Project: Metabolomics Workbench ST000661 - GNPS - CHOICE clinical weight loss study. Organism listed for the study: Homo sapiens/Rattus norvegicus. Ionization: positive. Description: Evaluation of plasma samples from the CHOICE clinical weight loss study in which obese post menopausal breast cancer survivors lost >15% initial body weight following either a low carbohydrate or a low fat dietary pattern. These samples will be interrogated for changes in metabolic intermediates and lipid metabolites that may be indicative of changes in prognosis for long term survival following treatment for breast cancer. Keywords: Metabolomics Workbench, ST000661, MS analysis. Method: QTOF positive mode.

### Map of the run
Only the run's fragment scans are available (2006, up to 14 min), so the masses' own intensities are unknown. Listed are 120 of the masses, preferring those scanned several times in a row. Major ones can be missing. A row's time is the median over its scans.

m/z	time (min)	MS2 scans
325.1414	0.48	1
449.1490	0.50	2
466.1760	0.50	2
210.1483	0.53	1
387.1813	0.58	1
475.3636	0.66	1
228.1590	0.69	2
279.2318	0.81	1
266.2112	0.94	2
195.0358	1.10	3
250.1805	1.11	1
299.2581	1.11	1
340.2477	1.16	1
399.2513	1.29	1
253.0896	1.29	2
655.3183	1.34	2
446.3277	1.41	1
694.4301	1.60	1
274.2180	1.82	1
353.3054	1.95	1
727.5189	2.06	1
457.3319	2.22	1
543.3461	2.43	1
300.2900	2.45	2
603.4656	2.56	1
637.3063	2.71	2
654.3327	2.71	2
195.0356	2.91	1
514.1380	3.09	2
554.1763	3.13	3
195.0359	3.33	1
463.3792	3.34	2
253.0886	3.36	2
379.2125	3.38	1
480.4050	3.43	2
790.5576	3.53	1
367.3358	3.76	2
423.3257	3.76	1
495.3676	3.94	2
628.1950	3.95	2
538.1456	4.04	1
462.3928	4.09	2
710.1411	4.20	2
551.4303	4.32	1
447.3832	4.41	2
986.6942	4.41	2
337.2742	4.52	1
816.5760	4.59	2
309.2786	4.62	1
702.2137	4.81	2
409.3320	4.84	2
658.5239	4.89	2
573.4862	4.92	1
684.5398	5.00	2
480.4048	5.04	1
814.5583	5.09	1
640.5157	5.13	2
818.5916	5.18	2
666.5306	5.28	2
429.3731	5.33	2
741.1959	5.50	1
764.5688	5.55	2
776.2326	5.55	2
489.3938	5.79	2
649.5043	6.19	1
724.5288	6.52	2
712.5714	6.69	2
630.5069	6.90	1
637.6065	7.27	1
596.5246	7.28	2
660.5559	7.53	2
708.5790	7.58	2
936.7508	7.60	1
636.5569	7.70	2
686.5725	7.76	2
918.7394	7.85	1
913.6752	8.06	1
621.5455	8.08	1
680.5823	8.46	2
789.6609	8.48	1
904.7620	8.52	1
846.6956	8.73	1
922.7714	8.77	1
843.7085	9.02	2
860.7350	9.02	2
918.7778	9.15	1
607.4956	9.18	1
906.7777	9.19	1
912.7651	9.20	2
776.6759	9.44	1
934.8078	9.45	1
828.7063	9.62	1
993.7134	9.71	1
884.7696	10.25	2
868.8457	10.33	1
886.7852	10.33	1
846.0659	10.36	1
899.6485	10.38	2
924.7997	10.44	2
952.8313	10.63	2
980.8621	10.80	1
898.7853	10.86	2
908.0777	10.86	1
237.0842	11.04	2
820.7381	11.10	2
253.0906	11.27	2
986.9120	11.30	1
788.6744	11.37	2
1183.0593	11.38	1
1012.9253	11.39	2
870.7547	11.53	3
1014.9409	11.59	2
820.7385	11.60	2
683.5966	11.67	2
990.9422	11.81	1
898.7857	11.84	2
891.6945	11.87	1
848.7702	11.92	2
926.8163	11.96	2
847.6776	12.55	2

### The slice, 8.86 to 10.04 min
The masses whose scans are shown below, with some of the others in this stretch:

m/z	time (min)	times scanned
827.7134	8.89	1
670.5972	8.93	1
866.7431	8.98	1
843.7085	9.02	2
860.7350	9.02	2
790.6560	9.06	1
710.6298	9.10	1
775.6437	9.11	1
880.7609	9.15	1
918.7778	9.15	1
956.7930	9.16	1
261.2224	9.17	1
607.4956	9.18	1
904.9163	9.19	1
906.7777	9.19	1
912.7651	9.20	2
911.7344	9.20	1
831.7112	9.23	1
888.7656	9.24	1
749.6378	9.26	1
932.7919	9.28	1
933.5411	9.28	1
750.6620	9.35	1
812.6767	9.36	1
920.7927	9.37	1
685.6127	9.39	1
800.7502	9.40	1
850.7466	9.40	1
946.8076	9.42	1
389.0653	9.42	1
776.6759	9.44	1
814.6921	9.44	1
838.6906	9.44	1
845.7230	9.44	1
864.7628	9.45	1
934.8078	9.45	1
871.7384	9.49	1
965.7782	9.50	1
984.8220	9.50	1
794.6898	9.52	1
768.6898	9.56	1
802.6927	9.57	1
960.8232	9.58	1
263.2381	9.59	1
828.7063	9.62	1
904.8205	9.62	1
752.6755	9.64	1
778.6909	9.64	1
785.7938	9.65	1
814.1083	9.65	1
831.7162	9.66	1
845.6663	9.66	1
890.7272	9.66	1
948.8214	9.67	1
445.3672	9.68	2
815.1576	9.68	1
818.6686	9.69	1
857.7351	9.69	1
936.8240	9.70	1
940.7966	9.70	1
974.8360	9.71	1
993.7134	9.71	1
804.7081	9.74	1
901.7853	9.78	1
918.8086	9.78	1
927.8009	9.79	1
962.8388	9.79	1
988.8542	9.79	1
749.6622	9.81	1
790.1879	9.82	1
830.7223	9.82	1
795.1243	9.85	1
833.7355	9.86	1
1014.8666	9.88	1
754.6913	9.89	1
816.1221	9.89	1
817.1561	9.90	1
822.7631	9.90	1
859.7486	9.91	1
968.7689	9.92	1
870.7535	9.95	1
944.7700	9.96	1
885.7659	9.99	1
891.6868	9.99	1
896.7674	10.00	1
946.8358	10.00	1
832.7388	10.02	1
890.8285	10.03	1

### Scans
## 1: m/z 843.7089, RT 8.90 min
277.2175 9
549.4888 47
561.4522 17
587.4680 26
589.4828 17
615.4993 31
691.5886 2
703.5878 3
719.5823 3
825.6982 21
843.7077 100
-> Ion formula C53H95O7+; adduct and structure open. Another ion of the same compound would help confirm this.
Peak formulas, by exact mass: 843.7077 C53H95O7+ (precursor); 825.6982 C53H93O6+ (loss of H2O); 719.5823 C44H79O7+ (loss of C9H16); 703.5878 C44H79O6+ (loss of C9H16O); 691.5886 C43H79O6+ (loss of C10H16O); 615.4993 C39H67O5+; 589.4828 C37H65O5+; 587.4680 C37H63O5+; 561.4522 C35H61O5+; 549.4888 C35H65O4+; 277.2175 C18H29O2+

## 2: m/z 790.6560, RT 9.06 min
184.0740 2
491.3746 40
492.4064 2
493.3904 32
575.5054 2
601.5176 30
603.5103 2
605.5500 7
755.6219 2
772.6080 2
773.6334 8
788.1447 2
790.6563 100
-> Ion formula probably C48H88NO7+.
Peak formulas, by exact mass: 790.6563 C48H88NO7+ (precursor); 773.6334 C48H85O7+ (loss of NH3); 755.6219 C48H83O6+ (loss of H2O + NH3); 605.5500 C39H73O4+ (loss of C9H15NO3); 601.5176 C39H69O4+ (loss of C9H19NO3); 575.5054 C37H67O4+; 493.3904 C30H53O5+; 492.4064 C30H54NO4+; 491.3746 C30H51O5+

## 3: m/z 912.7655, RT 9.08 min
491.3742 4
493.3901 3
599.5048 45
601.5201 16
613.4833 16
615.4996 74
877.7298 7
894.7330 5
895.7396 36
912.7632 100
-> Ion formula C57H102NO7+; adduct and structure open. Likely class: Glycerolipids.
Peak formulas, by exact mass: 912.7632 C57H102NO7+ (precursor); 895.7396 C57H99O7+ (loss of NH3); 877.7298 C57H97O6+ (loss of H2O + NH3); 615.4996 C39H67O5+; 613.4833 C39H65O5+; 601.5201 C39H69O4+; 599.5048 C39H67O4+; 493.3901 C30H53O5+; 491.3742 C30H51O5+

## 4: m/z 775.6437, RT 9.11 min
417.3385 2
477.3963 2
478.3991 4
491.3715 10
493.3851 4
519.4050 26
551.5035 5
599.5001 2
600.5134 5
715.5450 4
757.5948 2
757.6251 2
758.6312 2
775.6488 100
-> Ion formula probably C48H87O7+.
Peak formulas, by exact mass: 775.6488 C48H87O7+ (precursor); 600.5134 C39H68O4+•; 551.5035 C35H67O4+; 519.4050 C32H55O5+; 477.3963 C30H53O4+; 417.3385 C27H45O3+

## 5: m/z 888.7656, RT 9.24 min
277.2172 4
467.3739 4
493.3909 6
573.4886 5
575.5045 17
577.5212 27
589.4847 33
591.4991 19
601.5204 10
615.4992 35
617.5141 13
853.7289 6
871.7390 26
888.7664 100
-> Ion formula C55H102NO7+; adduct and structure open.
Peak formulas, by exact mass: 888.7664 C55H102NO7+ (precursor); 871.7390 C55H99O7+ (loss of NH3); 853.7289 C55H97O6+ (loss of H2O + NH3); 617.5141 C39H69O5+; 615.4992 C39H67O5+; 601.5204 C39H69O4+; 591.4991 C37H67O5+; 589.4847 C37H65O5+; 577.5212 C37H69O4+; 575.5045 C37H67O4+; 573.4886 C37H65O4+; 493.3909 C30H53O5+; 467.3739 C28H51O5+; 277.2172 C18H29O2+

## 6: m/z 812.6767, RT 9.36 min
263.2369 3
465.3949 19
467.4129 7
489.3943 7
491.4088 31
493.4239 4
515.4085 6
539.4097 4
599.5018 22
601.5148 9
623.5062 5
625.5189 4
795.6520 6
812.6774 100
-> Ion formula probably C51H90NO6+.
Peak formulas, by exact mass: 812.6774 C51H90NO6+ (precursor); 795.6520 C51H87O6+ (loss of NH3); 625.5189 C41H69O4+ (loss of C10H21NO2); 623.5062 C41H67O4+ (loss of C10H23NO2); 599.5018 C39H67O4+; 539.4097 C35H55O4+; 515.4085 C33H55O4+; 493.4239 C31H57O4+; 491.4088 C31H55O4+; 489.3943 C31H53O4+; 465.3949 C29H53O4+; 263.2369 C18H31O+

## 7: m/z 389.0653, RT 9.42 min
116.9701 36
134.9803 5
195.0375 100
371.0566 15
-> Possibly a dimer of the ion at 195.0375. Mass differences fit H2O to 371.0566. Candidate ion formulas, none certain: C19H13F3N2O2P+, score 0.47. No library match.

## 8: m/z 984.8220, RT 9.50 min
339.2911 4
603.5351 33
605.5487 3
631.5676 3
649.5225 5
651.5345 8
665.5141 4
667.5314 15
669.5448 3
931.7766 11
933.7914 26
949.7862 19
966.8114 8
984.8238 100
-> Mass differences fit H2O to 966.8114, H2O + NH3 to 949.7862. No formula scored well. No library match.

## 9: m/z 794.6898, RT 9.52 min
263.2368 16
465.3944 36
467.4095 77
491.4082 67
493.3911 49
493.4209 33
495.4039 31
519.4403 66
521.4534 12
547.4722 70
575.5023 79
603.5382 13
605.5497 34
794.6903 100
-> No formula scored well. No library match.

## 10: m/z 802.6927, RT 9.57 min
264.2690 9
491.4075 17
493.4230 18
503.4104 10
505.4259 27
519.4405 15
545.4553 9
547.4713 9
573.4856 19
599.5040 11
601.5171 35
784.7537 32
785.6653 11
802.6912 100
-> Ion formula probably C50H92NO6+. Likely class: Glycerolipids.
Peak formulas, by exact mass: 802.6912 C50H92NO6+ (precursor); 785.6653 C50H89O6+ (loss of NH3); 599.5040 C39H67O4+; 547.4713 C35H63O4+; 545.4553 C35H61O4+; 519.4405 C33H59O4+; 505.4259 C32H57O4+; 503.4104 C32H55O4+; 264.2690 C18H34N+

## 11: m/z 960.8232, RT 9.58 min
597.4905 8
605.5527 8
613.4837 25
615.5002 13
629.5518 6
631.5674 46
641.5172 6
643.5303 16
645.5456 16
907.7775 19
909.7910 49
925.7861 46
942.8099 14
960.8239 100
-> Ion formula probably C59H110NO8+.
Peak formulas, by exact mass: 960.8239 C59H110NO8+ (precursor); 942.8099 C59H108NO7+ (loss of H2O); 925.7861 C59H105O7+ (loss of H2O + NH3); 907.7775 C59H103O6+ (loss of 2 H2O + NH3); 645.5456 C41H73O5+; 643.5303 C41H71O5+; 631.5674 C41H75O4+; 629.5518 C41H73O4+; 615.5002 C39H67O5+; 605.5527 C39H73O4+

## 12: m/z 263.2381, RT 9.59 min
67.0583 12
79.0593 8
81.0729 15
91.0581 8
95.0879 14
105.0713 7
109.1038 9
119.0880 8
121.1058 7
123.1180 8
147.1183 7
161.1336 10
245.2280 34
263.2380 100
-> Mass differences fit H2O to 245.2280. Small ions: 161.1336 C12H17+, 123.1180 C9H15+. No formula scored well. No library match.

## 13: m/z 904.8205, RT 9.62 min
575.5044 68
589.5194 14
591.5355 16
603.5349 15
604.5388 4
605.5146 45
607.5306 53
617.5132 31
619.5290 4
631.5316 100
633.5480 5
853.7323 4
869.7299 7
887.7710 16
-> Ion formula probably C57H108NO6+. The selected precursor is its M+2 isotope peak.

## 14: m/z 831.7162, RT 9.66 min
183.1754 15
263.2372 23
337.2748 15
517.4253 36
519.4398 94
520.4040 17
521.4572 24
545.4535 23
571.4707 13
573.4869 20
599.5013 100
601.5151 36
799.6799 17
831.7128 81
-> No formula scored well. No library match.

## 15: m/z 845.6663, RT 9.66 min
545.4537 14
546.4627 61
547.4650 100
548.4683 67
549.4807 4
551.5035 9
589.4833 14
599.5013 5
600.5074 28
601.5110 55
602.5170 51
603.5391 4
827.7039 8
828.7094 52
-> Ion formula probably C53H90NaO6+. Another ion of the same compound would help confirm this.

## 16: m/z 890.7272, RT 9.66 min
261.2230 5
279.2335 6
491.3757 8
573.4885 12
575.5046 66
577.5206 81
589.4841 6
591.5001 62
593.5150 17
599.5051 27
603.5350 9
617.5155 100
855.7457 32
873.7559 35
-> Ion formula probably C57H96NO6+.
Peak formulas, by exact mass: 617.5155 C39H69O5+; 603.5350 C39H71O4+; 599.5051 C39H67O4+; 593.5150 C37H69O5+; 591.5001 C37H67O5+; 589.4841 C37H65O5+; 577.5206 C37H69O4+; 575.5046 C37H67O4+; 573.4885 C37H65O4+; 491.3757 C30H51O5+; 279.2335 C18H31O2+; 261.2230 C18H29O+

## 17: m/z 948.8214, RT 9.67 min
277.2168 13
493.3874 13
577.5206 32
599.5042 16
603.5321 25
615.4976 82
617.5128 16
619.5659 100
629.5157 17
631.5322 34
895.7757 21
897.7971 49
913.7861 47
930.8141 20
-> Ion formula probably C58H110NO8+.
Peak formulas, by exact mass: 930.8141 C58H108NO7+ (loss of H2O); 913.7861 C58H105O7+ (loss of H2O + NH3); 895.7757 C58H103O6+ (loss of 2 H2O + NH3); 631.5322 C40H71O5+; 619.5659 C40H75O4+; 617.5128 C39H69O5+; 577.5206 C37H69O4+; 493.3874 C30H53O5+; 277.2168 C18H29O2+

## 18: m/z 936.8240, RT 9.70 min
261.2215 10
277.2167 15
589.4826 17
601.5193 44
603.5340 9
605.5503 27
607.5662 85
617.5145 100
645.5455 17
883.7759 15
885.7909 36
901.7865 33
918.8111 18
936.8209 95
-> Ion formula probably C57H110NO8+.

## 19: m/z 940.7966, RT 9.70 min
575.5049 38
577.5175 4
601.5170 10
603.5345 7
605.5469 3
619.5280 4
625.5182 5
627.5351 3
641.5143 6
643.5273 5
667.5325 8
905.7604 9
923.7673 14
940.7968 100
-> Ion C59H106NO7+, likely [M+NH4]+ of C59H102O7; structure open.
Peak formulas, by exact mass: 940.7968 C59H106NO7+ (precursor); 923.7673 C59H103O7+ (loss of NH3); 905.7604 C59H101O6+ (loss of H2O + NH3); 667.5325 C43H71O5+; 641.5143 C41H69O5+; 627.5351 C41H71O4+; 625.5182 C41H69O4+; 619.5280 C39H71O5+; 603.5345 C39H71O4+; 577.5175 C37H69O4+; 575.5049 C37H67O4+

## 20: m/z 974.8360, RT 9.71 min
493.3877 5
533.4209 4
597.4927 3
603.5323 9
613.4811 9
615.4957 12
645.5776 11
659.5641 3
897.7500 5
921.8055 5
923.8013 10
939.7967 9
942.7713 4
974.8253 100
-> Ion formula probably C60H112NO8+.

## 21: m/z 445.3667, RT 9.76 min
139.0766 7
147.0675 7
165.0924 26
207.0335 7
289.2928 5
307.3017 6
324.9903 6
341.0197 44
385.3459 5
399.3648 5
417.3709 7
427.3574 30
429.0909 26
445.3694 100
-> Reads as siloxane background ion.

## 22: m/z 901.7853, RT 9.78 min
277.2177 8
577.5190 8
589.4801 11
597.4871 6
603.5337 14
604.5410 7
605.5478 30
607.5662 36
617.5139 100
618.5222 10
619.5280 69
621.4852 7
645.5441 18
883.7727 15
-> Ion formula probably C57H105O7+.
Peak formulas, by exact mass: 883.7727 C57H103O6+ (loss of H2O); 645.5441 C41H73O5+; 619.5280 C39H71O5+; 618.5222 C39H70O5+•; 617.5139 C39H69O5+; 607.5662 C39H75O4+; 603.5337 C39H71O4+; 577.5190 C37H69O4+; 277.2177 C18H29O2+

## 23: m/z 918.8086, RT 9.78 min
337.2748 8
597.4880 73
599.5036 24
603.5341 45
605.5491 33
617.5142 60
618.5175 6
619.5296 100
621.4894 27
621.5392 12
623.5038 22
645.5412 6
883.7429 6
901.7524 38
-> Ion formula probably C57H108NO7+.
Peak formulas, by exact mass: 619.5296 C39H71O5+; 617.5142 C39H69O5+; 605.5491 C39H73O4+; 603.5341 C39H71O4+; 337.2748 C21H37O3+

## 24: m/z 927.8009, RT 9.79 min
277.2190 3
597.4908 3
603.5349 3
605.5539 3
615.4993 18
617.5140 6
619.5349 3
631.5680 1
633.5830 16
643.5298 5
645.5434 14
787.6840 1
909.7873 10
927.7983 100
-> Ion formula probably C59H107O7+. Another ion of the same compound would help confirm this.
Peak formulas, by exact mass: 927.7983 C59H107O7+ (precursor); 787.6840 C50H91O6+ (loss of C9H16O); 645.5434 C41H73O5+; 643.5298 C41H71O5+; 633.5830 C41H77O4+; 631.5680 C41H75O4+; 619.5349 C39H71O5+; 617.5140 C39H69O5+; 615.4993 C39H67O5+; 605.5539 C39H73O4+; 603.5349 C39H71O4+; 597.4908 C39H65O4+

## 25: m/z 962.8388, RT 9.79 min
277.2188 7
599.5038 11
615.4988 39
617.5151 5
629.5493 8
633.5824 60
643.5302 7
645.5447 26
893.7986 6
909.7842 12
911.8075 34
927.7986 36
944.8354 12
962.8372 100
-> Ion formula C59H112NO8+; adduct and structure open.
Peak formulas, by exact mass: 962.8372 C59H112NO8+ (precursor); 944.8354 C59H110NO7+ (loss of H2O); 927.7986 C59H107O7+ (loss of H2O + NH3); 645.5447 C41H73O5+; 633.5824 C41H77O4+; 629.5493 C41H73O4+; 617.5151 C39H69O5+

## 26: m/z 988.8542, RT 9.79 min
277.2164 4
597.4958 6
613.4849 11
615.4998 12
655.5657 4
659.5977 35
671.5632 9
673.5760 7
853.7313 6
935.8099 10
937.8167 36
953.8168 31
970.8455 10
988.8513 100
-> Ion formula probably C61H114NO8+.
Peak formulas, by exact mass: 988.8513 C61H114NO8+ (precursor); 970.8455 C61H112NO7+ (loss of H2O); 953.8168 C61H109O7+ (loss of H2O + NH3); 937.8167 C60H107NO6+•; 935.8099 C61H107O6+ (loss of 2 H2O + NH3); 673.5760 C43H77O5+; 671.5632 C43H75O5+; 659.5977 C43H79O4+; 655.5657 C43H75O4+; 615.4998 C39H67O5+; 277.2164 C18H29O2+

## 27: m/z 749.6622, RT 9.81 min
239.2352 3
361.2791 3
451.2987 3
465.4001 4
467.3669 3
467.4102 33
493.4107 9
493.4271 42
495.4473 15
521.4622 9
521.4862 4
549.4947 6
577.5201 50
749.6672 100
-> Ion C47H89O6+, likely [M+H]+ of C47H88O6; structure open. This scan alone may not settle the call.
Peak formulas, by exact mass: 749.6672 C47H89O6+ (precursor); 577.5201 C37H69O4+ (loss of C10H20O2); 493.4271 C31H57O4+; 467.4102 C29H55O4+

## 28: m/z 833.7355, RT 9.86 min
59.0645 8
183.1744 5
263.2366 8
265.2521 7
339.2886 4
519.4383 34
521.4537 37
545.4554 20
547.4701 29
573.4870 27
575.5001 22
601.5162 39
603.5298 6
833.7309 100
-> No formula scored well. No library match.

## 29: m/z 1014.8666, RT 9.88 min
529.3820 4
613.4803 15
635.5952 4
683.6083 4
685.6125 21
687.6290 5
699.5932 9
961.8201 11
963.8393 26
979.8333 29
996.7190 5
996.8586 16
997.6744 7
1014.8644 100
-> Mass differences fit H2O to 996.8586, H2O + NH3 to 979.8333. No formula scored well. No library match.

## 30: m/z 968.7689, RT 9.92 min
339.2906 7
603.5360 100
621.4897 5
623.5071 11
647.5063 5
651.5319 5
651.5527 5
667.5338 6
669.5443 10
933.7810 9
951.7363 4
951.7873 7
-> Ion formula probably C63H102NO6+.
Peak formulas, by exact mass: 669.5443 C43H73O5+; 667.5338 C43H71O5+; 651.5527 C47H71O+; 647.5063 C43H67O4+; 623.5071 C41H67O4+; 621.4897 C41H65O4+; 603.5360 C39H71O4+; 339.2906 C21H39O3+

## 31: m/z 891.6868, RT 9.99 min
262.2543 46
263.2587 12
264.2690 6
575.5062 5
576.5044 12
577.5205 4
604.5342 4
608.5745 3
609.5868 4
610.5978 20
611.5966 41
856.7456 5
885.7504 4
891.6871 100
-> Ion formula probably C55H96KO6+. Another ion of the same compound would help confirm this.

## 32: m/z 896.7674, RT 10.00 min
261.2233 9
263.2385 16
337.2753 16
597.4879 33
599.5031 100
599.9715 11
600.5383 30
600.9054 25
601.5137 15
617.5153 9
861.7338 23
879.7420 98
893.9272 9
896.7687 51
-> Ion formula C57H102NO6+; adduct and structure open. Likely class: Glycerolipids.
Peak formulas, by exact mass: 896.7687 C57H102NO6+ (precursor); 879.7420 C57H99O6+ (loss of NH3); 861.7338 C57H97O5+ (loss of H2O + NH3); 617.5153 C39H69O5+; 600.5383 C39H70NO3+; 599.5031 C39H67O4+; 597.4879 C39H65O4+; 337.2753 C21H37O3+; 263.2385 C18H31O+; 261.2233 C18H29O+

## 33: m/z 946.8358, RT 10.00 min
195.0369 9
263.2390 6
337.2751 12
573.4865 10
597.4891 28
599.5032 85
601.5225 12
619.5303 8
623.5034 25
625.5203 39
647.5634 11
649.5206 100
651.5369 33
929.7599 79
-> Ion formula probably C59H110NO7+. The selected precursor is its M+2 isotope peak.

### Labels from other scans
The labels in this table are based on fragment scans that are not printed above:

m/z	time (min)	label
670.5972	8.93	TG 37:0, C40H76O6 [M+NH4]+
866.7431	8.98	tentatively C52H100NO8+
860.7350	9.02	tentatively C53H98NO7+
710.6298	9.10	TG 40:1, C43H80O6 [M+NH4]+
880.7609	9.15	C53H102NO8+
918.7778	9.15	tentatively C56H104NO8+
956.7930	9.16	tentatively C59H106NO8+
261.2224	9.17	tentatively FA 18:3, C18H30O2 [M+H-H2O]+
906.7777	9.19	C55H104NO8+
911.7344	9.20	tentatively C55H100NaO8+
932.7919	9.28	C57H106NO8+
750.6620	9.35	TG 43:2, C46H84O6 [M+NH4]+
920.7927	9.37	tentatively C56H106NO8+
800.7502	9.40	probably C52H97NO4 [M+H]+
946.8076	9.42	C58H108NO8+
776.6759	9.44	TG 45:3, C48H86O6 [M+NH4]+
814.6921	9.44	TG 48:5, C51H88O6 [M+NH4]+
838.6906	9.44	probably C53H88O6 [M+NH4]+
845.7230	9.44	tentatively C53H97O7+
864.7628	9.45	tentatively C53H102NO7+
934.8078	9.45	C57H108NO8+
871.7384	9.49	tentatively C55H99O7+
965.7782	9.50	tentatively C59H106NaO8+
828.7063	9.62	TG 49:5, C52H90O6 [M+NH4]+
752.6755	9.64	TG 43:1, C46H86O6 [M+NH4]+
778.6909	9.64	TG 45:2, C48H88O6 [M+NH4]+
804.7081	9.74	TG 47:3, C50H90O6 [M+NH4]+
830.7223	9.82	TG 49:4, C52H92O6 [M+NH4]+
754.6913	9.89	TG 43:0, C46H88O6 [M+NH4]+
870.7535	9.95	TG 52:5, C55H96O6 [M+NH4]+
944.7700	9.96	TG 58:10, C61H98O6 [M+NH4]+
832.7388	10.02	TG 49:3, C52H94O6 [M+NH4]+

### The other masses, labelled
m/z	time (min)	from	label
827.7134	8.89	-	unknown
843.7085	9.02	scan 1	probably C53H95O7+
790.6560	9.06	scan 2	tentatively C48H88NO7+
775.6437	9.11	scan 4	tentatively C48H87O7+
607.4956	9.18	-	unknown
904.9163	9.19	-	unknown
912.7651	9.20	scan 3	C57H102NO7+
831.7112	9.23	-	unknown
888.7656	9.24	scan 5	C55H102NO7+
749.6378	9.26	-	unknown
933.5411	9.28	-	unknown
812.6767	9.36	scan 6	tentatively C51H90NO6+
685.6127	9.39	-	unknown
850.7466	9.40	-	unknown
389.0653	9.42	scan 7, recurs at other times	unknown (perhaps background, or a peak's tail)
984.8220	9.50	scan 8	unknown
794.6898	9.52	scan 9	unknown
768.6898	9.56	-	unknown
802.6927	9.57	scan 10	tentatively C50H92NO6+
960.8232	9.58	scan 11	tentatively C59H110NO8+
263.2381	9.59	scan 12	unknown
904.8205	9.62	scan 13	perhaps an isotope peak of C57H108NO6+
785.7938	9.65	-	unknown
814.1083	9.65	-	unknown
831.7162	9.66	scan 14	unknown
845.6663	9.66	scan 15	tentatively C53H90NaO6+
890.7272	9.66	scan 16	tentatively C57H96NO6+
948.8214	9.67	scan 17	tentatively C58H110NO8+
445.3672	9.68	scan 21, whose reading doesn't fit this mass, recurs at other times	unknown (perhaps background, or a peak's tail)
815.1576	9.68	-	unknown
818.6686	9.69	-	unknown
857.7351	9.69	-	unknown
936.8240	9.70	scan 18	tentatively C57H110NO8+
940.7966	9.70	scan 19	probably C59H102O7 [M+NH4]+
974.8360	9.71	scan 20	tentatively C60H112NO8+
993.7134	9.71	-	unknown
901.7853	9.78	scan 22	tentatively C57H105O7+
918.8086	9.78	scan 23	tentatively C57H108NO7+
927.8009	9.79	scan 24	tentatively C59H107O7+
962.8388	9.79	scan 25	C59H112NO8+
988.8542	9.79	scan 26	tentatively C61H114NO8+
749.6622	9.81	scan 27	probably C47H88O6 [M+H]+
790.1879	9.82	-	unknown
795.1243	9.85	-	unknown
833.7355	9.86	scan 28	unknown
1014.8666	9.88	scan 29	unknown
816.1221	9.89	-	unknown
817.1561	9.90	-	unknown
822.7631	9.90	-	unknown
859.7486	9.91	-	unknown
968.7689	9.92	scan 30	tentatively C63H102NO6+
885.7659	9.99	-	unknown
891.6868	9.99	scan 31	tentatively C55H96KO6+
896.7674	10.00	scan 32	C57H102NO6+
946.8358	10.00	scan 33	perhaps an isotope peak of C59H110NO7+
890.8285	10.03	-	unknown